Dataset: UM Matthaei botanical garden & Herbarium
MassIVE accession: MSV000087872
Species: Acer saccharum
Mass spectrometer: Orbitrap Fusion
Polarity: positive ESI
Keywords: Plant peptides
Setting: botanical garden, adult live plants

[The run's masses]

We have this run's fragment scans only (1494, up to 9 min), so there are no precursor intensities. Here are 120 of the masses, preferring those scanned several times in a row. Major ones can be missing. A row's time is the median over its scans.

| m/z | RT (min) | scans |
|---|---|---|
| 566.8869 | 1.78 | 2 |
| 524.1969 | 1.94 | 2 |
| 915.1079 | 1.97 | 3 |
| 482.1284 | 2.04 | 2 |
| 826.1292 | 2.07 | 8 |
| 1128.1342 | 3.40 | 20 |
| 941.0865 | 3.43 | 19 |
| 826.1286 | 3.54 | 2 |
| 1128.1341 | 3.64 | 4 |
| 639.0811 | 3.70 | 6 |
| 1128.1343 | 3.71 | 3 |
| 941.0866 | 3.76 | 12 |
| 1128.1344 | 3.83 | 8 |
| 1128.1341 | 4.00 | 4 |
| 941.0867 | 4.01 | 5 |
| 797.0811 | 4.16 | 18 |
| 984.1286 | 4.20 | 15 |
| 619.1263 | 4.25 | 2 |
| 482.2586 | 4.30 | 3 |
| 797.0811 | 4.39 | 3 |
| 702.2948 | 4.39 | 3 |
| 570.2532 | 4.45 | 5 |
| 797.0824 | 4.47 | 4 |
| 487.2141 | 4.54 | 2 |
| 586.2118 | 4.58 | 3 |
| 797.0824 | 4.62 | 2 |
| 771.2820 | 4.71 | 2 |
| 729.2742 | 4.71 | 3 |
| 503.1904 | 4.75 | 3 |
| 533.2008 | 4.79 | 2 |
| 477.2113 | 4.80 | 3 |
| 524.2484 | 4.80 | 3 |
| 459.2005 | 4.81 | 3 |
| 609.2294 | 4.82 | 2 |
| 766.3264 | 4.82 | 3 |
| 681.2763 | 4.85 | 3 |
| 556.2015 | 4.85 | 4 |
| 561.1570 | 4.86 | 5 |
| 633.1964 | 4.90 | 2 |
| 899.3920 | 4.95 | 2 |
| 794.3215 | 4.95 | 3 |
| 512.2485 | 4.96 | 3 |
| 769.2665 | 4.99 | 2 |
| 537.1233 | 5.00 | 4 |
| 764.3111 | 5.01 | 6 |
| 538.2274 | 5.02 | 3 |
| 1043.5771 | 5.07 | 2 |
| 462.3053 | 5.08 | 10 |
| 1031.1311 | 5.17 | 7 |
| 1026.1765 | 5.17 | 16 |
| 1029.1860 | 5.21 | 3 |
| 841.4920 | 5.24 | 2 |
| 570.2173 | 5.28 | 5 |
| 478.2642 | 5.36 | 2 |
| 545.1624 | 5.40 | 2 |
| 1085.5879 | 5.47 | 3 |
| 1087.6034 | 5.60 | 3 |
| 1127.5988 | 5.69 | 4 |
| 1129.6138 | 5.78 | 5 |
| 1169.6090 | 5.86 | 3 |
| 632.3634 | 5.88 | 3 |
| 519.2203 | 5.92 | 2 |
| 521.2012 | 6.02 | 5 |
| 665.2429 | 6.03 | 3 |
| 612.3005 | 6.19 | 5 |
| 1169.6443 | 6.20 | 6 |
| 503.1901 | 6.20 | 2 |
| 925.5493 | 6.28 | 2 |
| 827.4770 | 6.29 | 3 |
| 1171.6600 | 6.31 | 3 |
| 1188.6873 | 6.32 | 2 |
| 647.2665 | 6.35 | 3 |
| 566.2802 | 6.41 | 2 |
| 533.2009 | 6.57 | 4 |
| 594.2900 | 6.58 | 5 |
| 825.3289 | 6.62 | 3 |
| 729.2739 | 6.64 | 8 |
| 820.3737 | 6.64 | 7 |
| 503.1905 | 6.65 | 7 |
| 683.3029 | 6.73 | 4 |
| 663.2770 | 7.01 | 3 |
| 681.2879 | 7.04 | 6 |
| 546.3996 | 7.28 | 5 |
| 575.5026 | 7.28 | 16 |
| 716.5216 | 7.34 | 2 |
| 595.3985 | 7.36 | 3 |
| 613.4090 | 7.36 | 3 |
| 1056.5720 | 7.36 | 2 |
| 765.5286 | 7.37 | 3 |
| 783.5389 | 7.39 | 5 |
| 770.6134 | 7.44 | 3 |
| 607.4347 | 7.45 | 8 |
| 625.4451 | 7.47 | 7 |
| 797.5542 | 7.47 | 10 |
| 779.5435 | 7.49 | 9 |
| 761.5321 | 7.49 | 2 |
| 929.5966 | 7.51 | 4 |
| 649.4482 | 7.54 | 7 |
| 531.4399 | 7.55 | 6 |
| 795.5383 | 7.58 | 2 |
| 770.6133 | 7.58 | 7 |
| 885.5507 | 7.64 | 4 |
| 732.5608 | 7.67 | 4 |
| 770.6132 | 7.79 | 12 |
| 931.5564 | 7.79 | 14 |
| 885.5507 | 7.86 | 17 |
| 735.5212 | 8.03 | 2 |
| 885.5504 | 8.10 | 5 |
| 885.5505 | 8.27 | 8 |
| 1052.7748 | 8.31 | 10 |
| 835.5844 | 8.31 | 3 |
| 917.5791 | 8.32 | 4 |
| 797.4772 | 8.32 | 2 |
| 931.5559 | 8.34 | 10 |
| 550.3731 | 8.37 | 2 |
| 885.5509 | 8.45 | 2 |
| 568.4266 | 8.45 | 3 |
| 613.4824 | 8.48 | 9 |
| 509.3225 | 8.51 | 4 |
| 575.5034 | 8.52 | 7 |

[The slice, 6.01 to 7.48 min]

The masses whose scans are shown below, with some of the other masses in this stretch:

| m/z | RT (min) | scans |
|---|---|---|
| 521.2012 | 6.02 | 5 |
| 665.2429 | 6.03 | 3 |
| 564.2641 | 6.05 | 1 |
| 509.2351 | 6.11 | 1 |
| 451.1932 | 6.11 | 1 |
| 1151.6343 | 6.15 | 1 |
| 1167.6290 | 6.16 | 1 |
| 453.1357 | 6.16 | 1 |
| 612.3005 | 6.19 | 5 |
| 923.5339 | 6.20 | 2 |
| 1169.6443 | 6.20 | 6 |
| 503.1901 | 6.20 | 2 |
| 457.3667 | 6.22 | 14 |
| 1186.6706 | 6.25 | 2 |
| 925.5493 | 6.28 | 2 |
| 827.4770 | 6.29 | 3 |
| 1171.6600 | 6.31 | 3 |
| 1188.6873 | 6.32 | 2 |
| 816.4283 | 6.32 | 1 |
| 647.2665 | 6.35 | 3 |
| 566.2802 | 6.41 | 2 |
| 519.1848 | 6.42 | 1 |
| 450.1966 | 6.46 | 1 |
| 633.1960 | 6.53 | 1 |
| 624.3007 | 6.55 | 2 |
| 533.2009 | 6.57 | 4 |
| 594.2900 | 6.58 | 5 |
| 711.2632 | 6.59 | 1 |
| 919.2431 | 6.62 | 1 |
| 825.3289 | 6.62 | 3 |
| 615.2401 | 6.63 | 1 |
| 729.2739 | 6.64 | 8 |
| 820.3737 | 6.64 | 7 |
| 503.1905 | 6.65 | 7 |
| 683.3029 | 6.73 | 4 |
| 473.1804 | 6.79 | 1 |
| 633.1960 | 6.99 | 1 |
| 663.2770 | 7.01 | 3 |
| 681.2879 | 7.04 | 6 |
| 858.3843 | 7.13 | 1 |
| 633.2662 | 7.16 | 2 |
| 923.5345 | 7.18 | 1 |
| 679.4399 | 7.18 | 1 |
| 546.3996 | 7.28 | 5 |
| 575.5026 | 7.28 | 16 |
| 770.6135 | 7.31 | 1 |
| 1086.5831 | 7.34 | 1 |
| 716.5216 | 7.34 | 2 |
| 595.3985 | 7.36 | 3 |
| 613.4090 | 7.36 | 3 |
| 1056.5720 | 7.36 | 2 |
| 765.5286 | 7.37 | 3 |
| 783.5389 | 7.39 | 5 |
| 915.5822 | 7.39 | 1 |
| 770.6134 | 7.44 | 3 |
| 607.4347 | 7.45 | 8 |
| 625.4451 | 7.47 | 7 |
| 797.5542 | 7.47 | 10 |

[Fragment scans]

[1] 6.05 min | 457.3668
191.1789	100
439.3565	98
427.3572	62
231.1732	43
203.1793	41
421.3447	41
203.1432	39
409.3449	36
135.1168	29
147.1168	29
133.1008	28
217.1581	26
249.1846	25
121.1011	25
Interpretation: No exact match. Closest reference: Hederagenin, CC1(C)CCC2(C(=O)O)CCC3(C)C(=CCC4C5(C)CCC(O)C(C)(CO)C5CCC43C)C2C1 ([M+H]+ 473.3625), shifted by -15.9949 (-O). That gives C30H48O3 ([M+H]+). The scaffold is a hypothesis.

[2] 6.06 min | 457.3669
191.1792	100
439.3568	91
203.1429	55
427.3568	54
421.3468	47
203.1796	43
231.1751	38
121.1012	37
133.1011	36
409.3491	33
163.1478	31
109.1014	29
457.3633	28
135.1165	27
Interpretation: Fragment formulas: 439.3568 C30H47O2+, 427.3568 C29H47O2+, 191.1792 C14H23+. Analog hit: Hederagenin | CC1(C)CCC2(C(=O)O)CCC3(C)C(=CCC4C5(C)CCC(O)C(C)(CO)C5CCC43C)C2C1 | [M+H]+ | delta -15.9949 | -O. Ion C30H49O3+, neutral C30H48O3. The formula is firmer than the structure.

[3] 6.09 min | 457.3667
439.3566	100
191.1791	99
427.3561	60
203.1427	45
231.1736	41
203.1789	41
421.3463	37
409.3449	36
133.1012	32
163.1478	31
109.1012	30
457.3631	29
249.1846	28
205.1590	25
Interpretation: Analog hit: Hederagenin | CC1(C)CCC2(C(=O)O)CCC3(C)C(=CCC4C5(C)CCC(O)C(C)(CO)C5CCC43C)C2C1 | [M+H]+ | delta -15.9949 | -O. That gives C30H48O3 ([M+H]+). The scaffold is a hypothesis.

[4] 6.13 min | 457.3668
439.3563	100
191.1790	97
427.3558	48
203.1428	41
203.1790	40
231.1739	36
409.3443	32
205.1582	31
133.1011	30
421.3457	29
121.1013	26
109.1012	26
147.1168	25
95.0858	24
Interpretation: Peaks explained: 439.3563 C30H47O2+, 191.1790 C14H23+. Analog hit: Hederagenin | CC1(C)CCC2(C(=O)O)CCC3(C)C(=CCC4C5(C)CCC(O)C(C)(CO)C5CCC43C)C2C1 | [M+H]+ | delta -15.9949 | -O. Ion C30H49O3+, neutral C30H48O3. The scaffold is a hypothesis.

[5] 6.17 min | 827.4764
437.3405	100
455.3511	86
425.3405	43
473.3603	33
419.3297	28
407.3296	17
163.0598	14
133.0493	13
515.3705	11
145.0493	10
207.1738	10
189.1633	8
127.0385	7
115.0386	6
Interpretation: Likely formula C43H70O15 ([M+H]+, ion C43H71O15+). Likely class: Prenol lipids.

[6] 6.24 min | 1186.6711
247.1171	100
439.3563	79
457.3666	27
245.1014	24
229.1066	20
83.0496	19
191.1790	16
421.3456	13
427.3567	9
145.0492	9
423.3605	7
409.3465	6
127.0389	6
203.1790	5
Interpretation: Ion formula probably C60H100NO22+. Another ion of the same compound would help confirm this.

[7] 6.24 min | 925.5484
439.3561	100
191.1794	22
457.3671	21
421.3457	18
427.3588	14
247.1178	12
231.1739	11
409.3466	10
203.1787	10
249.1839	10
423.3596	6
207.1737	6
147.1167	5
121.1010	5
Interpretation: Fragment formulas: 457.3671 C30H49O3+, 439.3561 C30H47O2+, 427.3588 C29H47O2+, 421.3457 C30H45O+, 247.1178 C11H19O6+, 191.1794 C14H23+. Ion formula probably C49H81O16+.

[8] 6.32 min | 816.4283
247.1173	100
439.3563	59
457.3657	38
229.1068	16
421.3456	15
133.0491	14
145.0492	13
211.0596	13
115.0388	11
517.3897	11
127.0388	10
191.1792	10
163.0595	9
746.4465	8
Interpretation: Ion formula probably C40H64NO16+. What was isolated is the M+2 isotope of that ion.

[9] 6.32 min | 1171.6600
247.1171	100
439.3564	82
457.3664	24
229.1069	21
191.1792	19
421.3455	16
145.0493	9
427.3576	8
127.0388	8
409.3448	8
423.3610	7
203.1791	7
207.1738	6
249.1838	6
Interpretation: Ion formula probably C60H97O22+. What was isolated is the M+2 isotope of that ion.

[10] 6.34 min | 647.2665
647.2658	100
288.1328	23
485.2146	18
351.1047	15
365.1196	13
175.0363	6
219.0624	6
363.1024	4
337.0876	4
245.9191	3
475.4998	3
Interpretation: Likely formula C31H44O13 ([M+Na]+, ion C31H44NaO13+).

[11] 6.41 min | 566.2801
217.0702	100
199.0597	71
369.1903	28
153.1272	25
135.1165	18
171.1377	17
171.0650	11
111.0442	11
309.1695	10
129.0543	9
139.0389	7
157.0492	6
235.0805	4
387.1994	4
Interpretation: Peaks explained: 369.1903 C19H29O7+, 217.0702 C9H13O6+, 199.0597 C9H11O5+. Ion formula probably C25H44NO13+.

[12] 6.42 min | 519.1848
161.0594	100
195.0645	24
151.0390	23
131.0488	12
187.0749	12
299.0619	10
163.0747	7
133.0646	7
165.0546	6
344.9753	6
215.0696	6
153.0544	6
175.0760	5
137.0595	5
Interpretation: Ion formula C26H31O11+; adduct and structure open.

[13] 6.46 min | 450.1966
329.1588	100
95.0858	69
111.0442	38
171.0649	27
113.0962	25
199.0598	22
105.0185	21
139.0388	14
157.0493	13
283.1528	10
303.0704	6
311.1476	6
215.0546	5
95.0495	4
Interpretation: C19H32NO11+ fits the precursor's mass; [M+NH4]+ of C19H28O11. Structure not assigned.

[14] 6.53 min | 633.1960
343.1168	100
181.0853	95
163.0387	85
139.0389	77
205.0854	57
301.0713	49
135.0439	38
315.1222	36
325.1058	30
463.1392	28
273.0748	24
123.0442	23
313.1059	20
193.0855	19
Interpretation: Likely formula C34H32O12 ([M+H]+, ion C34H33O12+).

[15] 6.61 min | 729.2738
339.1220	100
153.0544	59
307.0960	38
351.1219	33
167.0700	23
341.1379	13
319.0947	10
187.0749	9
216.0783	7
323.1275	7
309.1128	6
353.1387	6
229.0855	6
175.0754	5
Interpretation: Fragments: 339.1220 C20H19O5+, 307.0960 C19H15O4+, 153.0544 C8H9O3+. Ion formula C37H45O15+; adduct and structure open.

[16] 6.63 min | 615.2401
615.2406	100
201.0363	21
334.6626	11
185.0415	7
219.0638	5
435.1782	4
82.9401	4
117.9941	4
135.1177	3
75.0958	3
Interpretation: Precursor loses C6H12O6 to 435.1782. Fragment formulas: 435.1782 C24H28NaO6+, 219.0638 C12H11O4+, 201.0363 C6H10NaO6+, 185.0415 C6H10NaO5+. Ion formula probably C30H40NaO12+.

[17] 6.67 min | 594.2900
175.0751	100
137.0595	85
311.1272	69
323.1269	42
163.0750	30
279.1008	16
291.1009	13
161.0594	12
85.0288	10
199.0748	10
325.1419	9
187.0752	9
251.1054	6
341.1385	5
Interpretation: Assigned product ions: 323.1269 C20H19O4+, 311.1272 C19H19O4+, 175.0751 C11H11O2+, 137.0595 C8H9O2+. Likely formula C30H40O11 ([M+NH4]+, ion C30H44NO11+). Likely class: 2-arylbenzofuran flavonoids.
Possible structures for C30H40O11 [M+NH4]+ (probability): CCCCOCC=Cc1cc(OC)c2c(c1)C(CO)C(c1ccc(OC3OC(CO)C(O)C(O)C3O)c(OC)c1)O2 (in silico), p=0.12; none of these, p=0.88

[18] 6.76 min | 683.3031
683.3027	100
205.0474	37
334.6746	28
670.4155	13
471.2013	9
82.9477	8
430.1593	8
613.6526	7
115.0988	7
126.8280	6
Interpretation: Ion formula probably C35H48NaO12+.

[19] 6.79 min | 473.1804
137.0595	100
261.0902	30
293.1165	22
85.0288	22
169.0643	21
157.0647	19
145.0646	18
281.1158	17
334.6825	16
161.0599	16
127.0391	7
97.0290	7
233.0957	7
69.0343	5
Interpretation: Peaks explained: 293.1165 C19H17O3+, 261.0902 C18H13O2+, 137.0595 C8H9O2+, 85.0288 C4H5O2+. Ion formula C25H29O9+; adduct and structure open.

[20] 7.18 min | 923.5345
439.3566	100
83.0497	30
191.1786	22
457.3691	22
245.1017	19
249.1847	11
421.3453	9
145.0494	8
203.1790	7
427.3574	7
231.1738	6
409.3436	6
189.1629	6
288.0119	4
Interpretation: Assigned ions: 457.3691 C30H49O3+, 439.3566 C30H47O2+, 191.1786 C14H23+, 83.0497 C5H7O+. Ion formula probably C49H79O16+.

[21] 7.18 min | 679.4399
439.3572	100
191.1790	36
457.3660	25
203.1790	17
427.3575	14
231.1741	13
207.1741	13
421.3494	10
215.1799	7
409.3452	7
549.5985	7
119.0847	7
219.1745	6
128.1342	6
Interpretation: Likely formula C38H62O10 ([M+H]+, ion C38H63O10+). Likely class: Prenol lipids.
Possible structures for C38H62O10 [M+H]+ (probability): Fuscoatroside, CC(=O)OC1CC2(C)C3=C(CCC2C(C)(C)C1OC1OC(CO)C(O)C(O)C1O)C1(C)CCC(C)(C(C)C(C)C)C(C(=O)O)C1(C)CC3, p=0.17; none of these, p=0.83

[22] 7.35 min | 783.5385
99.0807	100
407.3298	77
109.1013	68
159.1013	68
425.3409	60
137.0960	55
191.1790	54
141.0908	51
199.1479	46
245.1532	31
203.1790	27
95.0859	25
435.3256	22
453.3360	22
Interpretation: By mass alone: 159.1013 C8H15O3+, 137.0960 C9H13O+, 109.1013 C8H13+, 99.0807 C6H11O+, 95.0859 C7H11+.

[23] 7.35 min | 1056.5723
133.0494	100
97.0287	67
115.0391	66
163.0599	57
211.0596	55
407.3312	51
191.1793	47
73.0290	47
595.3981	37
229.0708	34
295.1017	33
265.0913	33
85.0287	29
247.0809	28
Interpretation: Likely formula C53H82O20 ([M+NH4]+, ion C53H86NO20+). Likely class: Steroids and steroid derivatives.

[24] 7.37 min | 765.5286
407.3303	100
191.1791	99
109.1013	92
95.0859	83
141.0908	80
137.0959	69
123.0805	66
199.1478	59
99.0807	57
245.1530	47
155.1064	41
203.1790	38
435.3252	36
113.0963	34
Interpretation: By mass alone: 141.0908 C8H13O2+, 137.0959 C9H13O+, 123.0805 C8H11O+, 109.1013 C8H13+, 95.0859 C7H11+.

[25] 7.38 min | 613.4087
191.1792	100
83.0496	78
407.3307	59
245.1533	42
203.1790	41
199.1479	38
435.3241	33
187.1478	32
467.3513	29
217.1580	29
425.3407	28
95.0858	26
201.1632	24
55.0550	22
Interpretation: Fragments: 407.3307 C29H43O+, 245.1533 C16H21O2+, 203.1790 C15H23+, 199.1479 C15H19+, 191.1792 C14H23+, 83.0496 C5H7O+. Likely formula C37H56O7 ([M+H]+, ion C37H57O7+).

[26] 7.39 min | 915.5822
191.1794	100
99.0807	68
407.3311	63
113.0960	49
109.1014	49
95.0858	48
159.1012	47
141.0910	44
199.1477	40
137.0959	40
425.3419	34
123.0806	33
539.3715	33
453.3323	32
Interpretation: By mass alone: 141.0910 C8H13O2+, 113.0960 C7H13O+, 109.1014 C8H13+, 99.0807 C6H11O+, 95.0858 C7H11+.

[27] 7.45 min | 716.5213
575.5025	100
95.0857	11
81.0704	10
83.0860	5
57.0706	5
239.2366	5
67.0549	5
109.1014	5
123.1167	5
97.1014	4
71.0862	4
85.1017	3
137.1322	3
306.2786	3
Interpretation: Lipid: PE 34:2 (C39H74NO8P, [M+H]+).

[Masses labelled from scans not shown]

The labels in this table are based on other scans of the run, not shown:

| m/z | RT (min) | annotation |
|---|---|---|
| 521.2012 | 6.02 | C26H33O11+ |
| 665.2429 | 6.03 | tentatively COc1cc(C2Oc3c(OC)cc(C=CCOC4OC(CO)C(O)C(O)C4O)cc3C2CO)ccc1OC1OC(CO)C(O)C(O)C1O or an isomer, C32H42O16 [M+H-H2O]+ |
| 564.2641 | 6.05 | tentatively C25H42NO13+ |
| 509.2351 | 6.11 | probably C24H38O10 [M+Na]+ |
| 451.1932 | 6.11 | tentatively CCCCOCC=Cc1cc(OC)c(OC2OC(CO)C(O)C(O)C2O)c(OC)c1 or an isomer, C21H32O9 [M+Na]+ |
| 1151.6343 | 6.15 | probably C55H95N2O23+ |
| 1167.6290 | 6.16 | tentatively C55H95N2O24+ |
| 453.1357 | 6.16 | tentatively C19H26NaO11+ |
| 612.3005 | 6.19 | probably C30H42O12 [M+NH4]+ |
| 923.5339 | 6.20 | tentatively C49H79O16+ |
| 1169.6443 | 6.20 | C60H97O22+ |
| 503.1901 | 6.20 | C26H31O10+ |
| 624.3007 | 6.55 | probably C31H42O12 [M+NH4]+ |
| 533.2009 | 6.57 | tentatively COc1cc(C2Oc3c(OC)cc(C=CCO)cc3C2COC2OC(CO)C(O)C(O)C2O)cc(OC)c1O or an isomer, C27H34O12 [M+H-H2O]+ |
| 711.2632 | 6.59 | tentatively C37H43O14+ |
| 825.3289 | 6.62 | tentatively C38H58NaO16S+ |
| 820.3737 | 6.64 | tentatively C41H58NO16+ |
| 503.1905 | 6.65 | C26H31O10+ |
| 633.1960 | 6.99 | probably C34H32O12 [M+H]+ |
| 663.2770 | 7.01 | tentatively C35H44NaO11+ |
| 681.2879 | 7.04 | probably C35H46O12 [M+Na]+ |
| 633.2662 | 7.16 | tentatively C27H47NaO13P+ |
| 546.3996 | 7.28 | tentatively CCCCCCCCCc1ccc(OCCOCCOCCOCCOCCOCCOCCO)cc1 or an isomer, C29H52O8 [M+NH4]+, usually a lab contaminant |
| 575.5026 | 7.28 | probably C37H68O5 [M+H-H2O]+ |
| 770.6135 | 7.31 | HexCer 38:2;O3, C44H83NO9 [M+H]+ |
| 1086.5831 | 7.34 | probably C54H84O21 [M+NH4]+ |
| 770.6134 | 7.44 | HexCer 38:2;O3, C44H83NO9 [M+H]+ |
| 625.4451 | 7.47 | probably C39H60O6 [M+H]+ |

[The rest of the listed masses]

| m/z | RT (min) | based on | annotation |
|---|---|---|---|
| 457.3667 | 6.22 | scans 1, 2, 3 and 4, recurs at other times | probably C30H48O3 [M+H]+ (perhaps background, or a peak's tail) |
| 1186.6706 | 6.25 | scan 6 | tentatively C60H100NO22+ |
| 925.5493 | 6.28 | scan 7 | tentatively C49H81O16+ |
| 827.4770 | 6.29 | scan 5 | probably C43H70O15 [M+H]+ |
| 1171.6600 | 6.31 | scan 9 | perhaps an isotope peak of C60H97O22+ |
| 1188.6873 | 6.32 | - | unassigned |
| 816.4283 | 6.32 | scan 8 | perhaps an isotope peak of C40H64NO16+ |
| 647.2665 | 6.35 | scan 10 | probably C31H44O13 [M+Na]+ |
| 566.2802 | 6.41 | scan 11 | tentatively C25H44NO13+ |
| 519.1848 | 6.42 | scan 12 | C26H31O11+ |
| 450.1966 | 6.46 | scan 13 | probably C19H28O11 [M+NH4]+ |
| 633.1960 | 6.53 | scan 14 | probably C34H32O12 [M+H]+ |
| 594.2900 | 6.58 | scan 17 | probably C30H40O11 [M+NH4]+ |
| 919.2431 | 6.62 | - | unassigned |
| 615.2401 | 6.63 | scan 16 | tentatively C30H40NaO12+ |
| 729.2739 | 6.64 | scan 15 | C37H45O15+ |
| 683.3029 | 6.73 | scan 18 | tentatively C35H48NaO12+ |
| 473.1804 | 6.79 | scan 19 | C25H29O9+ |
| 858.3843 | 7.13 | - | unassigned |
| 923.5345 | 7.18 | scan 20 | tentatively C49H79O16+ |
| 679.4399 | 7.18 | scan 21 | probably C38H62O10 [M+H]+ |
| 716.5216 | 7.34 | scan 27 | PE 34:2, C39H74NO8P [M+H]+ |
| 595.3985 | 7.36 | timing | probably [M+H-H2O]+ of the molecule that gives 613.4090 (C37H56O7) |
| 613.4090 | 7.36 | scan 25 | probably C37H56O7 [M+H]+ |
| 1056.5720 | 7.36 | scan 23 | probably C53H82O20 [M+NH4]+ |
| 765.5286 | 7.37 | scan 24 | unassigned |
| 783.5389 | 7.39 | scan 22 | unassigned |
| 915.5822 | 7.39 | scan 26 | unassigned |
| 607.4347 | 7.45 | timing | probably [M+H-H2O]+ of the molecule that gives 625.4451 (C39H60O6) |
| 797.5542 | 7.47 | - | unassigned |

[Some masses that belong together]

- At 7.36 min, 2 masses probably come from one molecule, C37H56O7: 613.4090 [M+H]+ and 595.3985 [M+H-H2O]+.
- At 7.47 min, 2 masses probably come from one molecule, C39H60O6: 625.4451 [M+H]+ and 607.4347 [M+H-H2O]+.